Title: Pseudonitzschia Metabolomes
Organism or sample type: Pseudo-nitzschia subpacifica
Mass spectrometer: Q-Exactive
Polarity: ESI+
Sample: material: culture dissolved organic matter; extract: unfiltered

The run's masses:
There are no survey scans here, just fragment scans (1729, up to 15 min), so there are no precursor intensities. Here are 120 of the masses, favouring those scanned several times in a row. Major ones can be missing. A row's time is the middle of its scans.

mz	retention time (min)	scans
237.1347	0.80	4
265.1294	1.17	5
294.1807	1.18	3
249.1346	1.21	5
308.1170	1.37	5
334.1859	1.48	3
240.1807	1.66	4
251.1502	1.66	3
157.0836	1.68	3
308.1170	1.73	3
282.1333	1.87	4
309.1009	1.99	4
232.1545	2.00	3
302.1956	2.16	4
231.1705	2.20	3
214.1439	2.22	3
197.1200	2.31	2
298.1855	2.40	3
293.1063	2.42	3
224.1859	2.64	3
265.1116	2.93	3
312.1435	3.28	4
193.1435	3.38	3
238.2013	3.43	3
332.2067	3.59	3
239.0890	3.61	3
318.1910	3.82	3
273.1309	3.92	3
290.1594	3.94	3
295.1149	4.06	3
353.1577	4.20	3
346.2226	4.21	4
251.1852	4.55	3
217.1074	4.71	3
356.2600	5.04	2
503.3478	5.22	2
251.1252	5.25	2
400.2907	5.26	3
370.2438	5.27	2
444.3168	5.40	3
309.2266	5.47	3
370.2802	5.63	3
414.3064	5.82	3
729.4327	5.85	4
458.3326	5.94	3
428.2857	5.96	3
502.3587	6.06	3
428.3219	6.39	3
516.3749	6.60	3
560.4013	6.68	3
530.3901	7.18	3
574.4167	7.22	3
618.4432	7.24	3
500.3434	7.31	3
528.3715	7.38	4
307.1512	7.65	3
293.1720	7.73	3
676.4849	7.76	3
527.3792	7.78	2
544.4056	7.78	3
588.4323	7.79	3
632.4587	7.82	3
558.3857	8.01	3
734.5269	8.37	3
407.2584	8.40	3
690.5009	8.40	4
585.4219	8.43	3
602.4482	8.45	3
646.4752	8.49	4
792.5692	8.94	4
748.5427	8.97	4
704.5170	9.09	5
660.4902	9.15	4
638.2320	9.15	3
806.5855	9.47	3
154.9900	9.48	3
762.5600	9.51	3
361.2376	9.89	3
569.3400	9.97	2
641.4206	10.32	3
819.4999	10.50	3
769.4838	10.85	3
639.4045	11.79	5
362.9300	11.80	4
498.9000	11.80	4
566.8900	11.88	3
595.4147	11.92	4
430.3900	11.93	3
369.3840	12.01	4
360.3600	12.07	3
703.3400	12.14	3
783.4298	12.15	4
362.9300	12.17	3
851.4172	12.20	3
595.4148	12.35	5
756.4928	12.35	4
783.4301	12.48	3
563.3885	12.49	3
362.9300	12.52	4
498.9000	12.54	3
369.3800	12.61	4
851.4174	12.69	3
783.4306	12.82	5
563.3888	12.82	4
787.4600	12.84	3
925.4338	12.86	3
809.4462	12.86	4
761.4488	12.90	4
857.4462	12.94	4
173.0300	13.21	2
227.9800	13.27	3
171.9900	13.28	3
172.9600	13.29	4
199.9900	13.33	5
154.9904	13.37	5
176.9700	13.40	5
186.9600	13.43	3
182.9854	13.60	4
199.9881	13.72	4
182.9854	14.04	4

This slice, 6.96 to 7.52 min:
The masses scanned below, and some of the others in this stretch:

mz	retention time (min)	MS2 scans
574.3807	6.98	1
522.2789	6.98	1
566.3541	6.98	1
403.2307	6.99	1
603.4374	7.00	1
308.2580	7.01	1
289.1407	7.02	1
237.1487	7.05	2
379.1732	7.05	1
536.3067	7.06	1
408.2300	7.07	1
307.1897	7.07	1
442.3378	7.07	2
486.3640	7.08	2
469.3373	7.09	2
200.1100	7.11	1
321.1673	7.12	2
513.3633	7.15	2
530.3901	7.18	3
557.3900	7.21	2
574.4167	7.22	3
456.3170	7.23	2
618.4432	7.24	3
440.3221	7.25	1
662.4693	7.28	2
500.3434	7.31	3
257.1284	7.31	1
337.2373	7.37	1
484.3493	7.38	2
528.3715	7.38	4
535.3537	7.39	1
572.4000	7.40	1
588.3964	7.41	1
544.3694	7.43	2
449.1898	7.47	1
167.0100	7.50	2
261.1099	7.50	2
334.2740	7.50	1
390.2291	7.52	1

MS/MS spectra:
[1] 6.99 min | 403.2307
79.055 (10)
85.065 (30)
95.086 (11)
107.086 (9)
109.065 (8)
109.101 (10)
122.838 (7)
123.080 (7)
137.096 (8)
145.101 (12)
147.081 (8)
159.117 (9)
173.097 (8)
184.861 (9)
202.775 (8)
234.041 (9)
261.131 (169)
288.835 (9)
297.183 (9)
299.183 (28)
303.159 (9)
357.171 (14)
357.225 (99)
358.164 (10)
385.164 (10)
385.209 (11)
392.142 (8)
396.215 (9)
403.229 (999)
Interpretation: Likely formula C18H36O8 ([M+Na]+, ion C18H36NaO8+). Another ion of the same compound would help confirm this.
Peak formulas, by exact mass: 79.055 = C6H7+; 85.065 = C5H9O+; 95.086 = C7H11+; 107.086 = C8H11+; 109.065 = C7H9O+; 109.101 = C8H13+; 123.080 = C8H11O+; 137.096 = C9H13O+; 145.101 = C11H13+; 147.081 = C10H11O+; 159.117 = C12H15+; 173.097 = C12H13O+; 261.131 = C10H22NaO6+; 299.183 = C14H28NaO5+; 357.225 = C17H34NaO6+ (CH2O2 lost); 403.229 = precursor

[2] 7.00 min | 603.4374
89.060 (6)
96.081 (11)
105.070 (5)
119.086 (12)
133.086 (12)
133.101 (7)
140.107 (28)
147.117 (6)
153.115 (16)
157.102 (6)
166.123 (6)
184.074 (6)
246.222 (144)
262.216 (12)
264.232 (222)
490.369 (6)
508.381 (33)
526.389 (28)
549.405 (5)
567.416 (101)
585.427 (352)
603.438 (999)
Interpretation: Ion formula C35H59N2O6+; adduct and structure open.
Peak formulas, by exact mass: 140.107 = C8H14NO+; 246.222 = C17H28N+; 264.232 = C17H30NO+; 526.389 = C33H52NO4+ (C2H7NO2 lost); 567.416 = C35H55N2O4+ (2 H2O lost); 585.427 = C35H57N2O5+ (H2O lost); 603.438 = precursor

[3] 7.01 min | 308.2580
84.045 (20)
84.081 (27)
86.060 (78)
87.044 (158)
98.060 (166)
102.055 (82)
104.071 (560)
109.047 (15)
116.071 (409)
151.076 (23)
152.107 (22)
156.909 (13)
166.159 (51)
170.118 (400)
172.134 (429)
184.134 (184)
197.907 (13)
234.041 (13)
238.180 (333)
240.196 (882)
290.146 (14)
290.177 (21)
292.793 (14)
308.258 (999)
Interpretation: Ion formula C19H34NO2+; adduct and structure open.
Peak formulas, by exact mass: 86.060 = C4H8NO+; 87.044 = C4H7O2+; 98.060 = C5H8NO+; 102.055 = C4H8NO2+; 104.071 = C4H10NO2+; 116.071 = C5H10NO2+; 166.159 = C11H20N+; 170.118 = C9H16NO2+; 172.134 = C9H18NO2+; 184.134 = C10H18NO2+; 238.180 = C14H24NO2+ (C5H10 lost); 240.196 = C14H26NO2+ (C5H8 lost); 308.258 = precursor

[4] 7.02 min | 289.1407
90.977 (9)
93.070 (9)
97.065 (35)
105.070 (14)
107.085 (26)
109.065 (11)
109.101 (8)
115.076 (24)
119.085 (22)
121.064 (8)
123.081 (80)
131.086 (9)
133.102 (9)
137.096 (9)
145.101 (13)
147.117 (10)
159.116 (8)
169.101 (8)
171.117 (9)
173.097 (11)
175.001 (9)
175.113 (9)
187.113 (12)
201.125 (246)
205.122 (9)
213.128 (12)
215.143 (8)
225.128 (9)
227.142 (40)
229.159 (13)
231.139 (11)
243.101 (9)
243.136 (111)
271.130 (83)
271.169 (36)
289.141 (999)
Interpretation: Likely formula C15H22O4 ([M+Na]+, ion C15H22NaO4+). Class: Prenol lipids.
Peak formulas, by exact mass: 97.065 = C6H9O+; 105.070 = C8H9+; 107.085 = C8H11+; 109.065 = C7H9O+; 115.076 = C6H11O2+; 119.085 = C9H11+; 123.081 = C8H11O+; 145.101 = C11H13+; 147.117 = C11H15+; 173.097 = C12H13O+; 187.113 = C13H15O+; 201.125 = C12H18NaO+ (C3H4O3 lost); 213.128 = C15H17O+; 227.142 = C14H20NaO+ (CH2O3 lost); 231.139 = C15H19O2+; 243.136 = C14H20NaO2+ (CH2O2 lost); 271.130 = C15H20NaO3+ (H2O lost); 289.141 = precursor

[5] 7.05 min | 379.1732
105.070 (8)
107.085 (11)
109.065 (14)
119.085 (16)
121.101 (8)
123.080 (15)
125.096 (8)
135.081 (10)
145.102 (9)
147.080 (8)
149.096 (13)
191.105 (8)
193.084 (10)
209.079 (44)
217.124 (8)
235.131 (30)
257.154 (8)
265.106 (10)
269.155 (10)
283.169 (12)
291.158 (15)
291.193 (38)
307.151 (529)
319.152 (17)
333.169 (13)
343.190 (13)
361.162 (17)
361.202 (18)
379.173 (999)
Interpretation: Likely formula C18H28O7 ([M+Na]+, ion C18H28NaO7+).
Peak formulas, by exact mass: 209.079 = C9H14NaO4+; 235.131 = C12H20NaO3+; 291.193 = C16H28NaO3+ (C2O4 lost); 307.151 = C15H24NaO5+ (C3H4O2 lost); 379.173 = precursor

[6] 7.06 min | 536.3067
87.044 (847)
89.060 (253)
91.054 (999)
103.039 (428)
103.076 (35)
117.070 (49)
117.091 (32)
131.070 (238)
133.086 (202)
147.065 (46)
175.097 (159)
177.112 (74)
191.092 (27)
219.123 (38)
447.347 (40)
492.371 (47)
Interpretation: Likely formula C25H42O11 ([M+NH4]+, ion C25H46NO11+). Class: Benzene and substituted derivatives.
Peak formulas, by exact mass: 87.044 = C4H7O2+; 89.060 = C4H9O2+; 91.054 = C7H7+; 103.039 = C4H7O3+; 117.070 = C9H9+; 131.070 = C6H11O3+; 133.086 = C6H13O3+; 147.065 = C6H11O4+; 175.097 = C8H15O4+; 177.112 = C8H17O4+
Ranked candidates for C25H42O11 [M+NH4]+: 19% O=C(COCCOCCOCCOCCOCCOCCOCCOCCO)OCc1ccccc1 (in silico); 4% O=C(O)COCCOCCOCCOCCOCCOCCOCCOCCOCc1ccccc1; 77% something else

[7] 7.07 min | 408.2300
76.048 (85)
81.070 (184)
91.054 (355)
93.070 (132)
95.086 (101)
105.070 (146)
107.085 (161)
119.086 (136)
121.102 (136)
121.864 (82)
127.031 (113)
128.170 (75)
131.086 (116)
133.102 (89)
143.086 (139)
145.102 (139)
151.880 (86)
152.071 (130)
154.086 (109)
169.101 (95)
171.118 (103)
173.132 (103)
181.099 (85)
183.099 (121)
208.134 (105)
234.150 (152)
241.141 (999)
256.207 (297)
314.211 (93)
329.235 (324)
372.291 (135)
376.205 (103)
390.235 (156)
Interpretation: By mass alone: 173.132 C13H17+, 169.101 C13H13+, 152.071 C8H10NO2+, 145.102 C11H13+, 143.086 C11H11+, 133.102 C10H13+, 131.086 C10H11+, 121.102 C9H13+, 119.086 C9H11+, 107.085 C8H11+, 105.070 C8H9+, 95.086 C7H11+, 93.070 C7H9+, 91.054 C7H7+, 81.070 C6H9+. Commonly read as 91.054 (benzyl or tropylium), though other structures fit. Formula: undetermined. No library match.

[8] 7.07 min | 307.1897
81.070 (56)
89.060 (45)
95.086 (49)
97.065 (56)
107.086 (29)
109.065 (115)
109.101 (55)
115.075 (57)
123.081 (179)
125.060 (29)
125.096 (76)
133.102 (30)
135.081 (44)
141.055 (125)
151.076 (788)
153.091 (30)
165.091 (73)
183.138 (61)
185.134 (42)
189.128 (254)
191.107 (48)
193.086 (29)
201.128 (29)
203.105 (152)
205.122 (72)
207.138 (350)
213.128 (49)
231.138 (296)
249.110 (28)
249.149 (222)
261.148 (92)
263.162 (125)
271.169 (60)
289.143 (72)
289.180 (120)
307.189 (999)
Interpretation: Ion formula C18H27O4+; adduct and structure open.
Peak formulas, by exact mass: 81.070 = C6H9+; 95.086 = C7H11+; 97.065 = C6H9O+; 109.065 = C7H9O+; 109.101 = C8H13+; 115.075 = C6H11O2+; 123.081 = C8H11O+; 125.096 = C8H13O+; 135.081 = C9H11O+; 141.055 = C7H9O3+; 151.076 = C9H11O2+; 165.091 = C10H13O2+; 183.138 = C11H19O2+; 189.128 = C13H17O+; 191.107 = C12H15O2+; 205.122 = C13H17O2+; 207.138 = C13H19O2+; 213.128 = C15H17O+; 231.138 = C15H19O2+ (C3H8O2 lost); 249.149 = C15H21O3+ (C3H6O lost); 271.169 = C18H23O2+ (2 H2O lost); 289.180 = C18H25O3+ (H2O lost); 307.189 = precursor

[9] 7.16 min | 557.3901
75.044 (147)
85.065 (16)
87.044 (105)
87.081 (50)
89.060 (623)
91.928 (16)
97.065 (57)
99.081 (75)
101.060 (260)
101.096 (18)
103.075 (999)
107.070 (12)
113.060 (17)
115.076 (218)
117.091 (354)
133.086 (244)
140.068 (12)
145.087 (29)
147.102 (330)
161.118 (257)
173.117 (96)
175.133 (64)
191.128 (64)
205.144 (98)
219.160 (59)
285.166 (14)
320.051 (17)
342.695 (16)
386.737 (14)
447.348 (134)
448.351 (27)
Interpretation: Likely formula C27H56O11 ([M+H]+, ion C27H57O11+). Class: Organooxygen compounds.
Peak formulas, by exact mass: 75.044 = C3H7O2+; 87.044 = C4H7O2+; 87.081 = C5H11O+; 89.060 = C4H9O2+; 97.065 = C6H9O+; 99.081 = C6H11O+; 101.060 = C5H9O2+; 103.075 = C5H11O2+; 115.076 = C6H11O2+; 117.091 = C6H13O2+; 133.086 = C6H13O3+; 147.102 = C7H15O3+; 161.118 = C8H17O3+; 173.117 = C9H17O3+; 175.133 = C9H19O3+; 191.128 = C9H19O4+; 205.144 = C10H21O4+

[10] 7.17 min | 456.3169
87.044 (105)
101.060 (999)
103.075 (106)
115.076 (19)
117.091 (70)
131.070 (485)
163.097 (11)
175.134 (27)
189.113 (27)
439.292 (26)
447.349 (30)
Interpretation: Likely formula C21H42O9 ([M+NH4]+, ion C21H46NO9+).
Peak formulas, by exact mass: 87.044 = C4H7O2+; 101.060 = C5H9O2+; 103.075 = C5H11O2+; 117.091 = C6H13O2+; 131.070 = C6H11O3+

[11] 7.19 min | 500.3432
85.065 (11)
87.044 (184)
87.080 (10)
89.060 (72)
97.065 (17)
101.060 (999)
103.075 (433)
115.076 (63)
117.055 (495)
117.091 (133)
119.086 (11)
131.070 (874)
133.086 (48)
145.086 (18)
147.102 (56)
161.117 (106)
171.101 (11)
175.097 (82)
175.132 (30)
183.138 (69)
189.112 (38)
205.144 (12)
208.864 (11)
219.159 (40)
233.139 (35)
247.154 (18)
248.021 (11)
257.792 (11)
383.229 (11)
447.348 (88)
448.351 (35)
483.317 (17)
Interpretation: Likely formula C23H46O10 ([M+NH4]+, ion C23H50NO10+).
Peak formulas, by exact mass: 87.044 = C4H7O2+; 89.060 = C4H9O2+; 101.060 = C5H9O2+; 103.075 = C5H11O2+; 115.076 = C6H11O2+; 117.055 = C5H9O3+; 117.091 = C6H13O2+; 131.070 = C6H11O3+; 133.086 = C6H13O3+; 147.102 = C7H15O3+; 161.117 = C8H17O3+; 175.097 = C8H15O4+; 183.138 = C11H19O2+; 219.159 = C11H23O4+

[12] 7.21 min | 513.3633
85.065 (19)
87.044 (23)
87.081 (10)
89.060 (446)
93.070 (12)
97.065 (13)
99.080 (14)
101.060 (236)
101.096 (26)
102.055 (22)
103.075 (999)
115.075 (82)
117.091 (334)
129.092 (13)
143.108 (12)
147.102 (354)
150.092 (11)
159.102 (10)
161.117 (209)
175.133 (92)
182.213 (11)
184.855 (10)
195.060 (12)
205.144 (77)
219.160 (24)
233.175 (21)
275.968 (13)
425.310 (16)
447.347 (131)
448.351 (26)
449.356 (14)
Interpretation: Likely formula C25H52O10 ([M+H]+, ion C25H53O10+).
Peak formulas, by exact mass: 89.060 = C4H9O2+; 101.060 = C5H9O2+; 103.075 = C5H11O2+; 115.075 = C6H11O2+; 117.091 = C6H13O2+; 147.102 = C7H15O3+; 161.117 = C8H17O3+; 175.133 = C9H19O3+; 205.144 = C10H21O4+

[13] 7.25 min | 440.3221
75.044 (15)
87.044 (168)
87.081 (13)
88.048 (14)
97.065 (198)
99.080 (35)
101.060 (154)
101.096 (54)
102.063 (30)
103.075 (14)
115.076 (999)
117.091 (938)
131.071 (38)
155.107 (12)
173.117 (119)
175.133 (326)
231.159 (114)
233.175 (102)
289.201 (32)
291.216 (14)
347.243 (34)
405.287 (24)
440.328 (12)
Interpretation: Likely formula C21H42O8 ([M+NH4]+, ion C21H46NO8+). Class: Organooxygen compounds.
Peak formulas, by exact mass: 87.044 = C4H7O2+; 97.065 = C6H9O+; 101.060 = C5H9O2+; 101.096 = C6H13O+; 115.076 = C6H11O2+; 117.091 = C6H13O2+; 173.117 = C9H17O3+; 175.133 = C9H19O3+; 231.159 = C12H23O4+; 233.175 = C12H25O4+
Ranked candidates for C21H42O8 [M+NH4]+: 13% CC(O)COC(C)COC(C)COC(C)COC(C)COC(C)COCC1CO1 (in silico); 87% something else

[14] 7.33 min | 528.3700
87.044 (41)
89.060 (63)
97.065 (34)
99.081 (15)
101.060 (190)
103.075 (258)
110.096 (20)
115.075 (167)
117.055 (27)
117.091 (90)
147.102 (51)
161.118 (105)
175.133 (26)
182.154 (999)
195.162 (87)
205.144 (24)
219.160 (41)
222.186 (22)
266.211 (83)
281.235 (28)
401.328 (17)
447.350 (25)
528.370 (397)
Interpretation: By mass alone: 161.118 C8H17O3+, 147.102 C7H15O3+, 117.091 C6H13O2+, 115.075 C6H11O2+, 103.075 C5H11O2+, 101.060 C5H9O2+, 89.060 C4H9O2+. Candidate ion formulas, none certain: C32H50NO5+, score 0.40. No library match.

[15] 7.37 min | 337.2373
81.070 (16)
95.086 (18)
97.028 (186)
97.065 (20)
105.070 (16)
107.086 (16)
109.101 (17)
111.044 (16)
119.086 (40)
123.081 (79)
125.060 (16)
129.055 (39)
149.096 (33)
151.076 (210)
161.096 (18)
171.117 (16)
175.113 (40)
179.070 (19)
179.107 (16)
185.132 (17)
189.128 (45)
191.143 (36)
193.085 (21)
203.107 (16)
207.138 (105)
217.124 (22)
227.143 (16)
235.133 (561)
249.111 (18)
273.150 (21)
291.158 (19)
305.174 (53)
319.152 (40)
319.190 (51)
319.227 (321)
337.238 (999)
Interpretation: Ion formula C20H33O4+; adduct and structure open.
Peak formulas, by exact mass: 97.028 = C5H5O2+; 119.086 = C9H11+; 123.081 = C8H11O+; 129.055 = C6H9O3+; 149.096 = C10H13O+; 151.076 = C9H11O2+; 175.113 = C12H15O+; 189.128 = C13H17O+; 191.143 = C13H19O+; 207.138 = C13H19O2+; 235.133 = C14H19O3+; 319.227 = C20H31O3+ (H2O lost); 337.238 = precursor

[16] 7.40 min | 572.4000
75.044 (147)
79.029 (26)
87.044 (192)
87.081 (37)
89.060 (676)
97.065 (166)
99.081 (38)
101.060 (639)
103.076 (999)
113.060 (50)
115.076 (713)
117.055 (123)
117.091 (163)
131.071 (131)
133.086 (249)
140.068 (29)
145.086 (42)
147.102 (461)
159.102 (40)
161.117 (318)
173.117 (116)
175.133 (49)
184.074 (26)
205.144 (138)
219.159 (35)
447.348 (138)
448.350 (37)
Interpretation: Ion formula probably C27H58NO11+. The call may need more than this one scan.
Peak formulas, by exact mass: 75.044 = C3H7O2+; 87.044 = C4H7O2+; 89.060 = C4H9O2+; 97.065 = C6H9O+; 101.060 = C5H9O2+; 103.076 = C5H11O2+; 113.060 = C6H9O2+; 115.076 = C6H11O2+; 117.055 = C5H9O3+; 117.091 = C6H13O2+; 131.071 = C6H11O3+; 133.086 = C6H13O3+; 145.086 = C7H13O3+; 147.102 = C7H15O3+; 159.102 = C8H15O3+; 161.117 = C8H17O3+; 173.117 = C9H17O3+; 175.133 = C9H19O3+; 205.144 = C10H21O4+
Ranked candidates for C27H54O11 [M+NH4]+: 7% CC(O)COC(C)COC(C)COC(C)COC(C)COC(C)COC(C)COC(C)COC(C)C(=O)O (in silico); 4% CC(O)COC(C)COC(C)COC(C)COC(C)COC(C)COC(C)COC(C)COCCC(=O)O; 4% CC(O)COC(C)COC(C)COC(C)C(=O)OC(C)COC(C)COC(C)COC(C)COC(C)CO; 85% something else

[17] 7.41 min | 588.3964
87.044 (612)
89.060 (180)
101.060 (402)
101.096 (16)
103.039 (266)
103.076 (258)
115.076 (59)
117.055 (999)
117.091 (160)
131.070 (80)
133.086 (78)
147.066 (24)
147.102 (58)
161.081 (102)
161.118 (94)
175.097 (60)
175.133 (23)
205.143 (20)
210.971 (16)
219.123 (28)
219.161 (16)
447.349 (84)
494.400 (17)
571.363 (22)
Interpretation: Likely formula C27H54O12 ([M+NH4]+, ion C27H58NO12+).
Peak formulas, by exact mass: 87.044 = C4H7O2+; 89.060 = C4H9O2+; 101.060 = C5H9O2+; 103.039 = C4H7O3+; 103.076 = C5H11O2+; 115.076 = C6H11O2+; 117.055 = C5H9O3+; 117.091 = C6H13O2+; 131.070 = C6H11O3+; 133.086 = C6H13O3+; 147.102 = C7H15O3+; 161.081 = C7H13O4+; 161.118 = C8H17O3+; 175.097 = C8H15O4+
Ranked candidates for C27H54O12 [M+NH4]+: 4% CCOCCOCCOCCOCCOCCOCCOCCOCCOCCOCCC(=O)OC(C)(C)C; 4% CCCCCCOCCOCCOCCOCCOCCOCCOCCOCCOCCOCC(=O)OC; 3% CCC(C)COCCOCCOCCOCCOCCOCCOCCOCCOCCOCCC(=O)OC; 3% CCCCOCCOCCOCCOCCOCCOCCOCCOCCOCCOCCC(=O)OCC; 86% something else

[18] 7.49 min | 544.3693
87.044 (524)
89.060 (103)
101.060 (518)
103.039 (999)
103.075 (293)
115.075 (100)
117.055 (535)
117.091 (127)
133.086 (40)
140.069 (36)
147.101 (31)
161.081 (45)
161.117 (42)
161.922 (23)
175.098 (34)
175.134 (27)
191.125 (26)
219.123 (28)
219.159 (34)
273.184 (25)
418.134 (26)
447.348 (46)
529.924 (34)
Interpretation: Likely formula C25H50O11 ([M+NH4]+, ion C25H54NO11+).
Peak formulas, by exact mass: 87.044 = C4H7O2+; 89.060 = C4H9O2+; 101.060 = C5H9O2+; 103.039 = C4H7O3+; 103.075 = C5H11O2+; 115.075 = C6H11O2+; 117.055 = C5H9O3+; 117.091 = C6H13O2+; 161.081 = C7H13O4+; 161.117 = C8H17O3+
Ranked candidates for C25H50O11 [M+NH4]+: 16% CCC(C)COCCOCCOCCOCCOCCOCCOCCOCCOCCC(=O)OC; 9% CCCCOCCOCCOCCOCCOCCOCCOCCOCCOCCC(=O)OCC; 3% CCCCCOCCOCCOCCOCCOCCOCCOCCOCCOCCC(=O)OC; 72% something else

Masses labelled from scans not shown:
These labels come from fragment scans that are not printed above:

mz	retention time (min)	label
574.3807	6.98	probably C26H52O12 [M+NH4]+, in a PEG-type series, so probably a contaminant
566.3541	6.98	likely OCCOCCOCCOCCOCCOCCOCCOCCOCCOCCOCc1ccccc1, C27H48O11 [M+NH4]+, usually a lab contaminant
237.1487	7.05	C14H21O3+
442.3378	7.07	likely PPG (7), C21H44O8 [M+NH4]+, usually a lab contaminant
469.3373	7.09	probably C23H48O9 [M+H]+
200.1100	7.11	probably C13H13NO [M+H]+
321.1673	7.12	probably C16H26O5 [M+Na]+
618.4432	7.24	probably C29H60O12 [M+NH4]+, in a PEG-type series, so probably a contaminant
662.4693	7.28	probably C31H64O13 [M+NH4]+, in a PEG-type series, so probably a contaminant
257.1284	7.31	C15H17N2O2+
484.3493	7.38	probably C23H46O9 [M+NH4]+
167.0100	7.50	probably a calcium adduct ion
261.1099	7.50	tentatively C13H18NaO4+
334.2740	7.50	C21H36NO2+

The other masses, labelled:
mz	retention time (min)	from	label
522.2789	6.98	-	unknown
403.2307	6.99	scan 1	probably C18H36O8 [M+Na]+
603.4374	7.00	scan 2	C35H59N2O6+
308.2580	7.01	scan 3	C19H34NO2+
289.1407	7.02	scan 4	probably C15H22O4 [M+Na]+
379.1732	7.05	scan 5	probably C18H28O7 [M+Na]+
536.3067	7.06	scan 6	probably C25H42O11 [M+NH4]+
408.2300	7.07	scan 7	unknown
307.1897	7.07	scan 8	C18H27O4+
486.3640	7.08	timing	probably [M+NH4]+ of the molecule that gives 469.3373 (C23H48O9)
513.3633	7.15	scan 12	probably C25H52O10 [M+H]+
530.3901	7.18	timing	probably [M+NH4]+ of the molecule that gives 513.3633 (C25H52O10)
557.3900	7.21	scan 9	probably C27H56O11 [M+H]+
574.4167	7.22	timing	probably [M+NH4]+ of the molecule that gives 557.3900 (C27H56O11)
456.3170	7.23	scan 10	probably C21H42O9 [M+NH4]+, in a PEG-type series, so probably a contaminant
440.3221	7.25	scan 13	probably C21H42O8 [M+NH4]+
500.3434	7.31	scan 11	probably C23H46O10 [M+NH4]+, in a PEG-type series, so probably a contaminant
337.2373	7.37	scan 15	C20H33O4+
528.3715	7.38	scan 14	unknown
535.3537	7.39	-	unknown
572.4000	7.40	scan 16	tentatively C27H58NO11+
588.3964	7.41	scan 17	probably C27H54O12 [M+NH4]+, in a PEG-type series, so probably a contaminant
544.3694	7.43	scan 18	probably C25H50O11 [M+NH4]+, in a PEG-type series, so probably a contaminant
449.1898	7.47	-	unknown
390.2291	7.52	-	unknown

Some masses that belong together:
- At 7.09 min, 2 masses probably come from one molecule, C23H48O9: 469.3373 [M+H]+ and 486.3640 [M+NH4]+.
- At 7.15 min, 2 masses probably come from one molecule, C25H52O10: 513.3633 [M+H]+ and 530.3901 [M+NH4]+.
- At 7.21 min, 2 masses probably come from one molecule, C27H56O11: 557.3900 [M+H]+ and 574.4167 [M+NH4]+.